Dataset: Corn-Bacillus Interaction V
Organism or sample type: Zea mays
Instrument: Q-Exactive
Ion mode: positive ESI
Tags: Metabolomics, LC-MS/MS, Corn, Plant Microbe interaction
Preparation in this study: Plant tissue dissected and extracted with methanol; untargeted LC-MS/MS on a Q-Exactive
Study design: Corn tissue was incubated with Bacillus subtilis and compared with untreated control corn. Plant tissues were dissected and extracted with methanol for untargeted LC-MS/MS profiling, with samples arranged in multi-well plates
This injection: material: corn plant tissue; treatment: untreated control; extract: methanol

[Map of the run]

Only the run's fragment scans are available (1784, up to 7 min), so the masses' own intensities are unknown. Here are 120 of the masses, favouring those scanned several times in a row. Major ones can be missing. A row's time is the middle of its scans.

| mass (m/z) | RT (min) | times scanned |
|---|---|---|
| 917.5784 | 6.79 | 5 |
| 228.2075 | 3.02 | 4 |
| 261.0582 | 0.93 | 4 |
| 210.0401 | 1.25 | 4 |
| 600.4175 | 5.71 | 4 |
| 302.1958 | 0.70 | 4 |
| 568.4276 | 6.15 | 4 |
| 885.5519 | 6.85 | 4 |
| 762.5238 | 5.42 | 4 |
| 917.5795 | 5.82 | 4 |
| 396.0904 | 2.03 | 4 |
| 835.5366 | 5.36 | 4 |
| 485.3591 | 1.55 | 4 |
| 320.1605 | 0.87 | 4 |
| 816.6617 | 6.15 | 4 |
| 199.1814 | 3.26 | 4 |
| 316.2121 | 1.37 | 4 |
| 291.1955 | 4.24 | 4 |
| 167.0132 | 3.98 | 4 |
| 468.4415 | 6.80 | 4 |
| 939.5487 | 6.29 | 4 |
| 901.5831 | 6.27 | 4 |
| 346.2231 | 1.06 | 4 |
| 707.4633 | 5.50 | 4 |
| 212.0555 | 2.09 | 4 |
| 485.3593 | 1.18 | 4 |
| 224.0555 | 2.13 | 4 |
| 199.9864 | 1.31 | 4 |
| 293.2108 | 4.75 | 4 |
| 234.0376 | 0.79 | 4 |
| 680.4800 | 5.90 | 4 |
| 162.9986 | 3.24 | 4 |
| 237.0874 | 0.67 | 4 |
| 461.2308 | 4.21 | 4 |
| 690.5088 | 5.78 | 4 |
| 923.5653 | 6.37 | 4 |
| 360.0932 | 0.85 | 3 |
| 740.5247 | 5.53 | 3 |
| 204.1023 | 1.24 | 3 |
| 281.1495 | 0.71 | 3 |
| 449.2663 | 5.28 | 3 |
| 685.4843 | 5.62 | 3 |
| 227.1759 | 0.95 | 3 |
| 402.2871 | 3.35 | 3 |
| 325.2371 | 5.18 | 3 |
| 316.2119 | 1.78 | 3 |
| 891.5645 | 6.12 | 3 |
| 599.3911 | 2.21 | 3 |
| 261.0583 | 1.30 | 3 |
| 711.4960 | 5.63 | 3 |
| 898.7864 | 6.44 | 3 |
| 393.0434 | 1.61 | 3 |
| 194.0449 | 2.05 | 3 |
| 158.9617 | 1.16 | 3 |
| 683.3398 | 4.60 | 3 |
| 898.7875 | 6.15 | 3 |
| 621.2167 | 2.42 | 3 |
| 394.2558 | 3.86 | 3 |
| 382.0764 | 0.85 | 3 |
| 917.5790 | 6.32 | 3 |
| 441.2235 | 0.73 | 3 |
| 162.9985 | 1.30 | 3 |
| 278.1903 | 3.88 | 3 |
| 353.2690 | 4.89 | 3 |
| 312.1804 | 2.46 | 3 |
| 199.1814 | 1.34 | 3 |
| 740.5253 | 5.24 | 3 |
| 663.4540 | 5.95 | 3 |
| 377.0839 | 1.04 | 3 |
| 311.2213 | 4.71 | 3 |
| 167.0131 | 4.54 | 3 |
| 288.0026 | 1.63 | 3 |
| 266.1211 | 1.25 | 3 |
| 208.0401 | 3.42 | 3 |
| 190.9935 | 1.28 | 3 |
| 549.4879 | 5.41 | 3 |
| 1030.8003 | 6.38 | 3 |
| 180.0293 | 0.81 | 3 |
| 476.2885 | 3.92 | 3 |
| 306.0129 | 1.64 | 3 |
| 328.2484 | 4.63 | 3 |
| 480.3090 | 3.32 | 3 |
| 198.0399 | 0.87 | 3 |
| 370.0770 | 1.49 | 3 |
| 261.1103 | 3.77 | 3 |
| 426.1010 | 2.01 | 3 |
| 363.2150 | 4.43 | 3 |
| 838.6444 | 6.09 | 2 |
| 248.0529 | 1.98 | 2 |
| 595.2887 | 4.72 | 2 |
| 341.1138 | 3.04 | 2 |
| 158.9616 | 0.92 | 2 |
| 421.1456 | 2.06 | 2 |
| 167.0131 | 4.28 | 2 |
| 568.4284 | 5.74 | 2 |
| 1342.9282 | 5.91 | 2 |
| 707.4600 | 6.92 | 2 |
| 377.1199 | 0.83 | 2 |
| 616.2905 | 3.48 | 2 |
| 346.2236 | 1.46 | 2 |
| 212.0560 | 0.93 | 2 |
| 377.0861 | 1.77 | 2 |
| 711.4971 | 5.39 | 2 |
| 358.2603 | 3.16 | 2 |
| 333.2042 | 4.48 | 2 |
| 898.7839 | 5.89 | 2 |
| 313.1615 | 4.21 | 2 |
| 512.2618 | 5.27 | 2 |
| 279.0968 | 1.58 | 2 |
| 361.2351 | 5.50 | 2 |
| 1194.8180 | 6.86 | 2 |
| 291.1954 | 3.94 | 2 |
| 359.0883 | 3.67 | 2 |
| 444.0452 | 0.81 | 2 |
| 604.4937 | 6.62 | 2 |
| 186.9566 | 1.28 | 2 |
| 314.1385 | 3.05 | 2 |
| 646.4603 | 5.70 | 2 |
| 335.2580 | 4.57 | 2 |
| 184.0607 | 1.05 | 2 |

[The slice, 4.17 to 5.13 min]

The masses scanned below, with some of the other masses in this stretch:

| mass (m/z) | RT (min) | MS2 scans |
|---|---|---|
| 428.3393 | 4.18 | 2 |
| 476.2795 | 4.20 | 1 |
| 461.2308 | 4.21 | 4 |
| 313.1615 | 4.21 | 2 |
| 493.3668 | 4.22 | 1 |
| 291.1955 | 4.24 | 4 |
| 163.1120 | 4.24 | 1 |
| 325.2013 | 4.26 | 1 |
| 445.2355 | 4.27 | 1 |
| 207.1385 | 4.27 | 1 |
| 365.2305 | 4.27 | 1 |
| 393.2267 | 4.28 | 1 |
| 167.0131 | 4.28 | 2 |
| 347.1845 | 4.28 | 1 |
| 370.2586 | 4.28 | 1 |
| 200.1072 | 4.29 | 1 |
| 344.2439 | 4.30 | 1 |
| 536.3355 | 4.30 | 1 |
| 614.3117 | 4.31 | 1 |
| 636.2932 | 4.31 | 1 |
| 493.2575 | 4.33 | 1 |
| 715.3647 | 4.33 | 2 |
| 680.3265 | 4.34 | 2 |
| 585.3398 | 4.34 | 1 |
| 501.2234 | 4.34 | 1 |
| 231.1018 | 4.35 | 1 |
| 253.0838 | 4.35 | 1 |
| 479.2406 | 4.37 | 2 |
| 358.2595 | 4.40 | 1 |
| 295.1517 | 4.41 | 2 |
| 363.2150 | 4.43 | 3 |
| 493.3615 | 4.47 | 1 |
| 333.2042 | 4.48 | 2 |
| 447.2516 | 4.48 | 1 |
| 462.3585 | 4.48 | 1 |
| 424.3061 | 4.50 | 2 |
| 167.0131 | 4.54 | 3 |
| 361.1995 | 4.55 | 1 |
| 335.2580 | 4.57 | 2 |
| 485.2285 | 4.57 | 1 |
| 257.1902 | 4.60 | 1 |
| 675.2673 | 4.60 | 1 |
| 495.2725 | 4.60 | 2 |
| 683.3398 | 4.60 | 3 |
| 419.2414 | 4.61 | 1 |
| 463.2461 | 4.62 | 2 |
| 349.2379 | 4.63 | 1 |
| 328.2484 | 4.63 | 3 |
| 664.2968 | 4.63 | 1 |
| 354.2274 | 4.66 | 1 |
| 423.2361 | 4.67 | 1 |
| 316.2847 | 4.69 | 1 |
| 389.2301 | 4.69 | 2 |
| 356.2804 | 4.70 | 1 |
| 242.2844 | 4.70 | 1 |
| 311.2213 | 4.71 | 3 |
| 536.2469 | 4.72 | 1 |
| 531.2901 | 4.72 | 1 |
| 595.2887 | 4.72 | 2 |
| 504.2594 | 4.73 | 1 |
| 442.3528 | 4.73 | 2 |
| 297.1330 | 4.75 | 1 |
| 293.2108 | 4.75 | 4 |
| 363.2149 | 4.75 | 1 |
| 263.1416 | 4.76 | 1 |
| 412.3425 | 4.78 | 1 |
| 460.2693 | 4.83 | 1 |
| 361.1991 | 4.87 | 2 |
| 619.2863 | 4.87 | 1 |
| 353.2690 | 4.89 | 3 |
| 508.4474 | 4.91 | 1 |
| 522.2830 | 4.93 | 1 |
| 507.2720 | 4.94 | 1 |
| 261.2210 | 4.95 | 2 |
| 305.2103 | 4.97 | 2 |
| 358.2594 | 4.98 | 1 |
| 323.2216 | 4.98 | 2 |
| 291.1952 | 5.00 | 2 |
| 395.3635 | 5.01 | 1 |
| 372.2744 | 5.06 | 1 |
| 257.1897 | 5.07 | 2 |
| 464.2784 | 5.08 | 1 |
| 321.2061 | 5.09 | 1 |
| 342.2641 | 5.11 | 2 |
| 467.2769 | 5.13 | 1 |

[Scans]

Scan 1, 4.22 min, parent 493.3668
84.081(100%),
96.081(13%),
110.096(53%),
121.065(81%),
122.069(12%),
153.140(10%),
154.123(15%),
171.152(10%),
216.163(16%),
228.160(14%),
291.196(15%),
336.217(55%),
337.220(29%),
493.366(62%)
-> Small ions: 110.096 C7H12N+, 96.081 C6H10N+, 84.081 C5H10N+. Candidate ion formulas, none certain: C28H49N2O5+, score 0.27. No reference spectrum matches.

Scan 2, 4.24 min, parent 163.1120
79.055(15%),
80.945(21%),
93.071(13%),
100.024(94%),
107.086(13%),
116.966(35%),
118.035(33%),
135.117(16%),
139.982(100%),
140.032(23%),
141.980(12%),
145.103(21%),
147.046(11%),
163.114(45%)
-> Ion formula C11H15O+; adduct and structure open. A better scan would help confirm this. Some main peaks are unassigned, so the spectrum may be mixed.

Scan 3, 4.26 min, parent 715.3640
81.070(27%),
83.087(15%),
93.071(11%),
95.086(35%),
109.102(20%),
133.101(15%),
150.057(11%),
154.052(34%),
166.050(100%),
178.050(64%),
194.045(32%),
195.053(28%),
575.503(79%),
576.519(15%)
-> Small ions: 133.101 C10H13+, 95.086 C7H11+, 93.071 C7H9+, 83.087 C6H11+, 81.070 C6H9+. Formula: undetermined. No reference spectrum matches.

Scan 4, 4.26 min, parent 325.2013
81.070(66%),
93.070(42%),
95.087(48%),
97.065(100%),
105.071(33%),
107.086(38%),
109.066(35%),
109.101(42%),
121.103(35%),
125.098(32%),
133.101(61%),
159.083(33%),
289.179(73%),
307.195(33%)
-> Ion formula C18H29O5+; adduct and structure open. Confidence 0.96.
Peaks:
  289.179: C18H25O3+
  133.101: C10H13+
  109.101: C8H13+
  107.086: C8H11+
  105.071: C8H9+
  97.065: C6H9O+
  95.087: C7H11+
  93.070: C7H9+
  81.070: C6H9+

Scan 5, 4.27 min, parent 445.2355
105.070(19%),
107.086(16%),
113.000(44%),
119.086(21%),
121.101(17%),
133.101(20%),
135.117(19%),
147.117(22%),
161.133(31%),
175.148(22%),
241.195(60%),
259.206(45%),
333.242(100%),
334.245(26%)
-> Ion C22H38O7P+, likely [M+H]+ of C22H37O7P; structure open. Confidence 0.85.
Peaks:
  333.242: C21H33O3+
  259.206: C18H27O+
  241.195: C18H25+
  175.148: C13H19+
  161.133: C12H17+
  147.117: C11H15+
  135.117: C10H15+
  133.101: C10H13+
  121.101: C9H13+
  119.086: C9H11+
  113.000: CH6O4P+
  107.086: C8H11+
  105.070: C8H9+
Structure candidates for C22H37O7P [M+H]+, most likely first:
  CCC=CCC=CCC=CCC=CCCCCC(=O)OCC(O)COP(=O)(O)OC (in silico) (0.08)
  CCC=CCC=CCC=CCC=CCCCCC(=O)OC(CO)COP(=O)(O)OC (in silico) (0.03)
  none of these (0.89)

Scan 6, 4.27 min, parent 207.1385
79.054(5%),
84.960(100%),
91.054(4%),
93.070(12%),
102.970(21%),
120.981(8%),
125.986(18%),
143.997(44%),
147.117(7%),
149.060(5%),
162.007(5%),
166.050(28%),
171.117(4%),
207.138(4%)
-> Ion formula C13H19O2+; adduct and structure open. A better scan would help confirm this. Some main peaks are unassigned, so the spectrum may be mixed.

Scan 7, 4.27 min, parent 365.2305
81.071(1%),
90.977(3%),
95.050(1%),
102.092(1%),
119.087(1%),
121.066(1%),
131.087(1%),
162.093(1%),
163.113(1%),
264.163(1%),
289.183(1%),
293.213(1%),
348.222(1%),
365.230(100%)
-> Small ions: 163.113 C11H15O+, 102.092 C5H12NO+, 95.050 C6H7O+, 81.071 C6H9+. Formula: undetermined. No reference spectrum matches.

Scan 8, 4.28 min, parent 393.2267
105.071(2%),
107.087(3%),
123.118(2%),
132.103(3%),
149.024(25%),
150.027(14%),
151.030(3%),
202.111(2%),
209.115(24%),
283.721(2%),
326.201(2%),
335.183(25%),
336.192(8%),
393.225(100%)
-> Best ion formula, uncertain: C22H33O6+. A better scan would help confirm this.

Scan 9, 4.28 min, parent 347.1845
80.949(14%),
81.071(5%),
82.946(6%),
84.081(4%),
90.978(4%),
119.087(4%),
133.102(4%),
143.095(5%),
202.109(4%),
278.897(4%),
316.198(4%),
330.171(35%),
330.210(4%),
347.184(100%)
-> Small ions: 133.102 C10H13+, 119.087 C9H11+, 84.081 C5H10N+, 81.071 C6H9+. Formula: undetermined. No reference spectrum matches.

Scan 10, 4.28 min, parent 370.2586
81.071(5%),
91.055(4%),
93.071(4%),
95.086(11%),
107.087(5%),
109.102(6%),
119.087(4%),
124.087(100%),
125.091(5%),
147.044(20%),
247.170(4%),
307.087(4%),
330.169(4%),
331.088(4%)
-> Best ion formula, uncertain: C20H36NO5+. The call may need more than this one scan.

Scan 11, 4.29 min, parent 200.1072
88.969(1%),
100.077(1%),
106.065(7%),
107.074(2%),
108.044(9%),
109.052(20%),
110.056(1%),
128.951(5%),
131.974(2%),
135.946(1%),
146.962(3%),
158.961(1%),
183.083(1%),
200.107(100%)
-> Ion C13H14NO+, likely [M+H]+ of C13H13NO; structure open. Confidence 1.00. Likely class: Benzene and substituted derivatives.
Peaks:
  200.107: precursor
  109.052: C6H7NO+•
  108.044: C6H6NO+
  106.065: C7H8N+
  100.077: C5H10NO+
Structure candidates for C13H13NO [M+H]+, most likely first:
  p-(p-Toluidino)phenol, Cc1ccc(Nc2ccc(O)cc2)cc1 (0.16)
  4-(2-methylanilino)phenol, Cc1ccccc1Nc1ccc(O)cc1 (0.03)
  none of these (0.81)

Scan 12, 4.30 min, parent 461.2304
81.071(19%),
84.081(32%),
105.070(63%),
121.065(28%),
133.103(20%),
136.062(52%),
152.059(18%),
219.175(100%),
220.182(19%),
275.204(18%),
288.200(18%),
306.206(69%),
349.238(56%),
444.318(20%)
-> Small ions: 105.070 C8H9+, 84.081 C5H10N+, 81.071 C6H9+. Formula: undetermined. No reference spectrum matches.

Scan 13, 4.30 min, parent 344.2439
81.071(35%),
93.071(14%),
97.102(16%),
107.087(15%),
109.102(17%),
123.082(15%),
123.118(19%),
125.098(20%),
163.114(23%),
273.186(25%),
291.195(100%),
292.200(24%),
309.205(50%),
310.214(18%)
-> Ion C18H34NO5+, likely [M+NH4]+ of C18H30O5; structure open. Confidence 0.87.
Peaks:
  310.214: C18H30O4+•
  309.205: C18H29O4+
  291.195: C18H27O3+
  273.186: C18H25O2+
  93.071: C7H9+
  81.071: C6H9+

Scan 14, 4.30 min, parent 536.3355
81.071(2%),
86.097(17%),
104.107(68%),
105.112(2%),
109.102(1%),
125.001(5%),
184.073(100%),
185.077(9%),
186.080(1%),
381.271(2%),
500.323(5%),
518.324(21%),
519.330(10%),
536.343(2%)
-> Tentatively the lipid LPC 18:2;O (C26H50NO8P, [M+H]+). Confidence 0.94.
Peaks:
  518.324: C26H49NO7P+
  184.073: C5H15NO4P+
  104.107: C5H14NO+
  86.097: C5H12N+

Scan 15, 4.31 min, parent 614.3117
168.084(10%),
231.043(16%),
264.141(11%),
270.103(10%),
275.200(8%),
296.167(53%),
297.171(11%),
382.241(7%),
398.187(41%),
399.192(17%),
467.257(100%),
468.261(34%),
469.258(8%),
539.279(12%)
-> Ion C29H48N3O9S+, likely [M+H]+ of C29H47N3O9S; structure open. Confidence 0.81. Likely class: Carboxylic acids and derivatives. Another ion of the same compound would help confirm this.
Peaks:
  539.279: C27H43N2O7S+
  467.257: C24H39N2O5S+
  398.187: C19H30N2O5S+•
  382.241: C21H36NO3S+
  296.167: C16H26NO2S+
  275.200: C18H27O2+
  270.103: C18H12N3+
  264.141: C15H22NOS+
  168.084: C9H14NS+

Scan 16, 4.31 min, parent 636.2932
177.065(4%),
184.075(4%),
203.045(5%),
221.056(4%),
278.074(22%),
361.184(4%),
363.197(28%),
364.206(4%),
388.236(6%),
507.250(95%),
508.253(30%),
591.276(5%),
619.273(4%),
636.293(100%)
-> Elutes with scan 15, and together they fit one molecule, C29H47N3O9S, as [M+H]+ there and [M+Na]+ here. The ion is then C29H47N3NaO9S+.
Peaks:
  636.293: precursor
  507.250: C24H40N2NaO6S+
  203.045: C10H7N2O3+
  177.065: C9H9N2O2+

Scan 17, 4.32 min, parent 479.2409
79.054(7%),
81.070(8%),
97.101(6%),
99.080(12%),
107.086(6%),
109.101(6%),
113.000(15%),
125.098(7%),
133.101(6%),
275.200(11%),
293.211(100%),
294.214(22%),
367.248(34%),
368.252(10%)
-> Small ions: 133.101 C10H13+, 109.101 C8H13+, 107.086 C8H11+, 97.101 C7H13+, 81.070 C6H9+, 79.054 C6H7+. Formula: undetermined. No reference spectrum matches.

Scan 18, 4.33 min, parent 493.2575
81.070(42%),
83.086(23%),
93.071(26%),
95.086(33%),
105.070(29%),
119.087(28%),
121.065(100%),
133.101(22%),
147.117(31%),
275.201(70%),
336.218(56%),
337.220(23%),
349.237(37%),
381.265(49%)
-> Small ions: 147.117 C11H15+, 133.101 C10H13+, 105.070 C8H9+, 95.086 C7H11+, 93.071 C7H9+, 83.086 C6H11+, 81.070 C6H9+. Formula: undetermined. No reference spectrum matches.

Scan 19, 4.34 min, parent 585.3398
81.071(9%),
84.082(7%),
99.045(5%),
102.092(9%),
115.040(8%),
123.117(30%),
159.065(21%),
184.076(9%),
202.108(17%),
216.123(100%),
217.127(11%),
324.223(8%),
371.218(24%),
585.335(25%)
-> Best ion formula, uncertain: C29H49N2O10+. Confidence 0.58.
Peaks:
  585.335: precursor
  371.218: C18H31N2O6+
  216.123: C10H18NO4+
  202.108: C9H16NO4+
  184.076: C12H10NO+
  159.065: C7H11O4+
  123.117: C9H15+
  102.092: C5H12NO+
  99.045: C5H7O2+
  84.082: C5H10N+
  81.071: C6H9+

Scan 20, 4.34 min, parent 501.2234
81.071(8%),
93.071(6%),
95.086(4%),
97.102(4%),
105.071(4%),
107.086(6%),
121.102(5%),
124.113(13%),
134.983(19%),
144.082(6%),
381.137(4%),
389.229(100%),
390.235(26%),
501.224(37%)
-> Small ions: 121.102 C9H13+, 107.086 C8H11+, 93.071 C7H9+, 81.071 C6H9+. Formula: undetermined. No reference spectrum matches.

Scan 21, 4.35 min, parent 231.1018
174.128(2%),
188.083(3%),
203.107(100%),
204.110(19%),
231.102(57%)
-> Ion C14H15O3+, likely [M+H]+ of C14H14O3; structure open. Confidence 0.85.
Peaks:
  231.102: precursor
  203.107: C13H15O2+

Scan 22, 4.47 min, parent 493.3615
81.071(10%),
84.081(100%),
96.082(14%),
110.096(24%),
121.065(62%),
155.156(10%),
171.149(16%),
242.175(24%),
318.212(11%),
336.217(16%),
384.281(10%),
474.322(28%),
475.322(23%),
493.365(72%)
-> Small ions: 121.065 C8H9O+, 110.096 C7H12N+, 96.082 C6H10N+, 84.081 C5H10N+, 81.071 C6H9+. Candidate ion formulas, none certain: C28H49N2O5+, score 0.24. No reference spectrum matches.

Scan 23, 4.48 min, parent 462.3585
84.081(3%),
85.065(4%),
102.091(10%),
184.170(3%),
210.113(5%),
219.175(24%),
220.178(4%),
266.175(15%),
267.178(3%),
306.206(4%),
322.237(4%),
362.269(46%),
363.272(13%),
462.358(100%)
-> Ion C28H48NO4+, likely [M+H]+ of C28H47NO4; structure open. Confidence 0.99.
Peaks:
  462.358: precursor
  362.269: C22H36NO3+
  322.237: C19H32NO3+
  306.206: C18H28NO3+
  266.175: C15H24NO3+
  219.175: C15H23O+
  210.113: C11H16NO3+
  184.170: C11H22NO+
  102.091: C5H12NO+
  85.065: C5H9O+
  84.081: C5H10N+
Structure candidates for C28H47NO4 [M+H]+, most likely first:
  CC(C)(C)c1cc(CCC(=O)OCCN2C(C)(C)CC(O)CC2(C)C)cc(C(C)(C)C)c1O (in silico) (0.18)
  CC(C)(C)c1cc(CCC(=O)OC2CC(C)(C)N(CCO)C(C)(C)C2)cc(C(C)(C)C)c1O (0.06)
  CCCCc1cc(CCC(=O)OCCN2C(C)(C)CC(O)CC2(C)C)cc(CCCC)c1O (0.05)
  none of these (0.71)

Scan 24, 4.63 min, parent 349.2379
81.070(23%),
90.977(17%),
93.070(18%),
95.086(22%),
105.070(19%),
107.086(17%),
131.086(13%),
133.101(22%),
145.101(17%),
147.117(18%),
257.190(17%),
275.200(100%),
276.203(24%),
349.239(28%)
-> Ion formula C21H33O4+; adduct and structure open. Confidence 1.00.
Peaks:
  349.239: precursor
  275.200: C18H27O2+
  257.190: C18H25O+
  147.117: C11H15+
  145.101: C11H13+
  133.101: C10H13+
  131.086: C10H11+
  107.086: C8H11+
  105.070: C8H9+
  95.086: C7H11+
  93.070: C7H9+
  81.070: C6H9+
Structure candidates for C21H34O5 [M+H-H2O]+, most likely first:
  CCC=CCC1C(=O)C=CC1CCCCCCCC(=O)OCC(O)CO (0.38)
  none of these (0.62)

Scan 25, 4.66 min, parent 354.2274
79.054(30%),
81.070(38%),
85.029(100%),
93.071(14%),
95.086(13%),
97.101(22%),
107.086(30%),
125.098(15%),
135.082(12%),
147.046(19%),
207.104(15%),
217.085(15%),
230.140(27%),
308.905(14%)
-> Ion formula C19H32NO5+; adduct and structure open. Confidence 0.99.
Peaks:
  230.140: C11H20NO4+
  107.086: C8H11+
  97.101: C7H13+
  95.086: C7H11+
  93.071: C7H9+
  85.029: C4H5O2+
  81.070: C6H9+
  79.054: C6H7+

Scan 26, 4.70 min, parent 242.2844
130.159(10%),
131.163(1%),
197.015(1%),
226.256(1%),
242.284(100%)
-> Ion formula C16H36N+; adduct and structure open. Confidence 1.00. Likely class: Organonitrogen compounds.
Peaks:
  242.284: precursor
  130.159: C8H20N+

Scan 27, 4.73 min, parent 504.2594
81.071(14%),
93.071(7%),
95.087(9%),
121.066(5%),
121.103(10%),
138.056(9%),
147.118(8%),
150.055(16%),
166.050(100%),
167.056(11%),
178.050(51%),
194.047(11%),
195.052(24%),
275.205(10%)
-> Small ions: 93.071 C7H9+, 81.071 C6H9+. Formula: undetermined. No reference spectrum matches.

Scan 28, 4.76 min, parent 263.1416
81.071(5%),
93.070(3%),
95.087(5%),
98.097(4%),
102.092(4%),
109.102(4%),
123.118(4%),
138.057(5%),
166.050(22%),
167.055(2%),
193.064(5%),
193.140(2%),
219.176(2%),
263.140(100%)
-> Small ions: 98.097 C6H12N+, 93.070 C7H9+, 81.071 C6H9+. Formula: undetermined. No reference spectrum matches.

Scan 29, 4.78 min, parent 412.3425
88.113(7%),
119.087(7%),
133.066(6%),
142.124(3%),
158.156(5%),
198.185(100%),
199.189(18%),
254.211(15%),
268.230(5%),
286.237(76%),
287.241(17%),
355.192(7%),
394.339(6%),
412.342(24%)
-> Ion formula C24H46NO4+; adduct and structure open. Confidence 0.96.
Peaks:
  412.342: precursor
  286.237: C16H32NO3+
  254.211: C15H28NO2+
  198.185: C12H24NO+
  88.113: C5H14N+

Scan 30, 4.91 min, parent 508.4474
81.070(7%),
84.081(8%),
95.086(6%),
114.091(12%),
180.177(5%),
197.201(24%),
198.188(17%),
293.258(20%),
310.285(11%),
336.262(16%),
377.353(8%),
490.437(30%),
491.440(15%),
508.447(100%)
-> Best ion formula, uncertain: C30H58N3O3+. Confidence 0.57.
Peaks:
  508.447: precursor
  490.437: C30H56N3O2+
  377.353: C24H45N2O+
  310.285: C18H36N3O+
  293.258: C18H33N2O+
  197.201: C12H25N2+
  114.091: C6H12NO+
  95.086: C7H11+
  84.081: C5H10N+
  81.070: C6H9+

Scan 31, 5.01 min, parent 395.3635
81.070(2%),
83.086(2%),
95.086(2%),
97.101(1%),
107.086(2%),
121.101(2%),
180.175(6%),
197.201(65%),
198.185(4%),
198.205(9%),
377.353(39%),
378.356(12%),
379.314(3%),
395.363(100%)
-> Best ion formula, uncertain: C24H47N2O2+. Confidence 0.78.
Peaks:
  395.363: precursor
  377.353: C24H45N2O+
  198.185: C12H24NO+
  197.201: C12H25N2+
  180.175: C12H22N+

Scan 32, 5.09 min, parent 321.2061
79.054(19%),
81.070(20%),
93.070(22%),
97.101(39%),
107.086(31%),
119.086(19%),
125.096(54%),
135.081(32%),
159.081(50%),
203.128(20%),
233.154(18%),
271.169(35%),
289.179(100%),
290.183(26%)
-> Ion C19H29O4+, likely [M+H]+ of C19H28O4; structure open. Confidence 0.94.
Peaks:
  289.179: C18H25O3+
  271.169: C18H23O2+
  233.154: C15H21O2+
  203.128: C10H19O4+
  159.081: C11H11O+
  135.081: C9H11O+
  125.096: C8H13O+
  119.086: C9H11+
  107.086: C8H11+
  97.101: C7H13+
  93.070: C7H9+
  81.070: C6H9+
  79.054: C6H7+

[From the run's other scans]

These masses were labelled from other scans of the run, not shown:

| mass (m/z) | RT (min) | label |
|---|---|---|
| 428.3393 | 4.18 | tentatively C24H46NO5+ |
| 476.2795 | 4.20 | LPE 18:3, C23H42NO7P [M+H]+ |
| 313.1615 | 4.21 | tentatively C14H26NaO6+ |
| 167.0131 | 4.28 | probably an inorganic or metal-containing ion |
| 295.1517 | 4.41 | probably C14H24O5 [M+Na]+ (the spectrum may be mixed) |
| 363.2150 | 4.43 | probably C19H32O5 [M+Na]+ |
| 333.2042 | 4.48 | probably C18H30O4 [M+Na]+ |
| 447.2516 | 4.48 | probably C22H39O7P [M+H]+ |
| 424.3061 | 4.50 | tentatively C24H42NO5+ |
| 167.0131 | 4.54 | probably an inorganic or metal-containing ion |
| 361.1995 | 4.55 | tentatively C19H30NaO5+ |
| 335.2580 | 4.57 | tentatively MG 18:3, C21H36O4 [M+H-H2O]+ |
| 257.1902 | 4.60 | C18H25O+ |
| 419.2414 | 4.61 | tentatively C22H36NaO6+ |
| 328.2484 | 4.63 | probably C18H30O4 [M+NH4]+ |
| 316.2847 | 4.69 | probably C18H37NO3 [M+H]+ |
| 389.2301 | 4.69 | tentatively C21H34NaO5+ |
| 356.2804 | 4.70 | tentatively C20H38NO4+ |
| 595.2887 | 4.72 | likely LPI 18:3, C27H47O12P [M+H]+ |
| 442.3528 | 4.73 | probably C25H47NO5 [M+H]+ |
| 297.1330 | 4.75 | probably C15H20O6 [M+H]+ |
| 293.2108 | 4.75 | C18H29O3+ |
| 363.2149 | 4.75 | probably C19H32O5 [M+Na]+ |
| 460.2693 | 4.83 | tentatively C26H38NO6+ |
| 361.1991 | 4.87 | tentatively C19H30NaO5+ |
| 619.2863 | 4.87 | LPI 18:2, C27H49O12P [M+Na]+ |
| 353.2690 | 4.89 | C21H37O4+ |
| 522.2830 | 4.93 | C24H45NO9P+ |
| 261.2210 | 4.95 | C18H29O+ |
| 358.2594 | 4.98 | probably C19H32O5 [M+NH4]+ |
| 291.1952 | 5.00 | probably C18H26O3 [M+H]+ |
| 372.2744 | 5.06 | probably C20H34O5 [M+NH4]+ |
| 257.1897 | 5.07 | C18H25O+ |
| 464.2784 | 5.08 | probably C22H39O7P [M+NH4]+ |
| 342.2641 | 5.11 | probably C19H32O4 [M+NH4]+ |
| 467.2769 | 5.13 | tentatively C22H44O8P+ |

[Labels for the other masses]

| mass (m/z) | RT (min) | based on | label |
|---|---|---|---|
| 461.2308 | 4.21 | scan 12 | unknown |
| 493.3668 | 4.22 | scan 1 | unknown |
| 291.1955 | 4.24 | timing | probably [M+H-2H2O]+ of the molecule that gives 344.2439 (C18H30O5) |
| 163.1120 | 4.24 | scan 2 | probably C11H15O+ (the spectrum may be mixed) |
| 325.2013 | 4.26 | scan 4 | C18H29O5+ |
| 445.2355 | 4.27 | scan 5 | probably C22H37O7P [M+H]+ |
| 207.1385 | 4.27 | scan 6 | probably C13H19O2+ (the spectrum may be mixed) |
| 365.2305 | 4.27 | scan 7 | unknown |
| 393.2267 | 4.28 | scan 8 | tentatively C22H33O6+ |
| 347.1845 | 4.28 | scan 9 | unknown |
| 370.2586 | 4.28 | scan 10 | tentatively C20H36NO5+ |
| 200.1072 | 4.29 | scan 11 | probably C13H13NO [M+H]+ |
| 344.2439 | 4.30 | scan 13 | probably C18H30O5 [M+NH4]+ |
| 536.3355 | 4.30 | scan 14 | tentatively LPC 18:2;O, C26H50NO8P [M+H]+ |
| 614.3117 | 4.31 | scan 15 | probably C29H47N3O9S [M+H]+ |
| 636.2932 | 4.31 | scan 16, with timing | probably [M+Na]+ of the molecule that gives 614.3117 (C29H47N3O9S) |
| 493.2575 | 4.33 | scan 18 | unknown |
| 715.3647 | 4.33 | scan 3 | unknown |
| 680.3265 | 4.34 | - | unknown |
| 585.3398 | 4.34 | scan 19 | tentatively C29H49N2O10+ |
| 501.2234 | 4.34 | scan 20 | unknown |
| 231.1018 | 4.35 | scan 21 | probably C14H14O3 [M+H]+ |
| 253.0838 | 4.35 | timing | probably [M+Na]+ of the molecule that gives 231.1018 (C14H14O3) |
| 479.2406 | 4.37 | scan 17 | unknown |
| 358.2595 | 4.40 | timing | probably [M+NH4]+ of the molecule that gives 363.2150 (C19H32O5) |
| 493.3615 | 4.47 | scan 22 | unknown |
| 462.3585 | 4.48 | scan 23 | probably C28H47NO4 [M+H]+ |
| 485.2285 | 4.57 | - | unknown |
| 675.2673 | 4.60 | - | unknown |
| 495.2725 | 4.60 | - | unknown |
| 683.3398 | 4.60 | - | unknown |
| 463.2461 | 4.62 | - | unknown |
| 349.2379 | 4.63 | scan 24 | C21H33O4+ |
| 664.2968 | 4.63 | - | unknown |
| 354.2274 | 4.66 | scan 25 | C19H32NO5+ |
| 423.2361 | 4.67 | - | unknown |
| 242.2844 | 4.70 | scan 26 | C16H36N+ |
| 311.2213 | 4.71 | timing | probably [M+H]+ of the molecule that gives 328.2484 (C18H30O4) |
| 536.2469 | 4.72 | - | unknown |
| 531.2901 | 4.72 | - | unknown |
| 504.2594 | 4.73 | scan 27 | unknown |
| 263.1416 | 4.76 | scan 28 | unknown |
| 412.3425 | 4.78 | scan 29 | C24H46NO4+ |
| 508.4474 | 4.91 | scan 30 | tentatively C30H58N3O3+ |
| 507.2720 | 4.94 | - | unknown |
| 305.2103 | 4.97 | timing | probably [M+H-2H2O]+ of the molecule that gives 358.2594 (C19H32O5) |
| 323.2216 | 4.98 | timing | probably [M+H-H2O]+ of the molecule that gives 358.2594 (C19H32O5) |
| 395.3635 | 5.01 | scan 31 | tentatively C24H47N2O2+ |
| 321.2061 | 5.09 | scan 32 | probably C19H28O4 [M+H]+ |

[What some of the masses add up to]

- At 4.30 min, 2 masses probably come from one molecule, C18H30O5: 344.2439 [M+NH4]+ and 291.1955 [M+H-2H2O]+.
- At 4.31 min, 2 masses probably come from one molecule, C29H47N3O9S: 614.3117 [M+H]+ and 636.2932 [M+Na]+.
- At 4.35 min, 2 masses probably come from one molecule, C14H14O3: 231.1018 [M+H]+ and 253.0838 [M+Na]+.
- At 4.43 min, 2 masses probably come from one molecule, C19H32O5: 363.2150 [M+Na]+ and 358.2595 [M+NH4]+.
- At 4.63 min, 2 masses probably come from one molecule, C18H30O4: 328.2484 [M+NH4]+ and 311.2213 [M+H]+.
- At 4.98 min, 3 masses probably come from one molecule, C19H32O5: 358.2594 [M+NH4]+, 323.2216 [M+H-H2O]+ and 305.2103 [M+H-2H2O]+.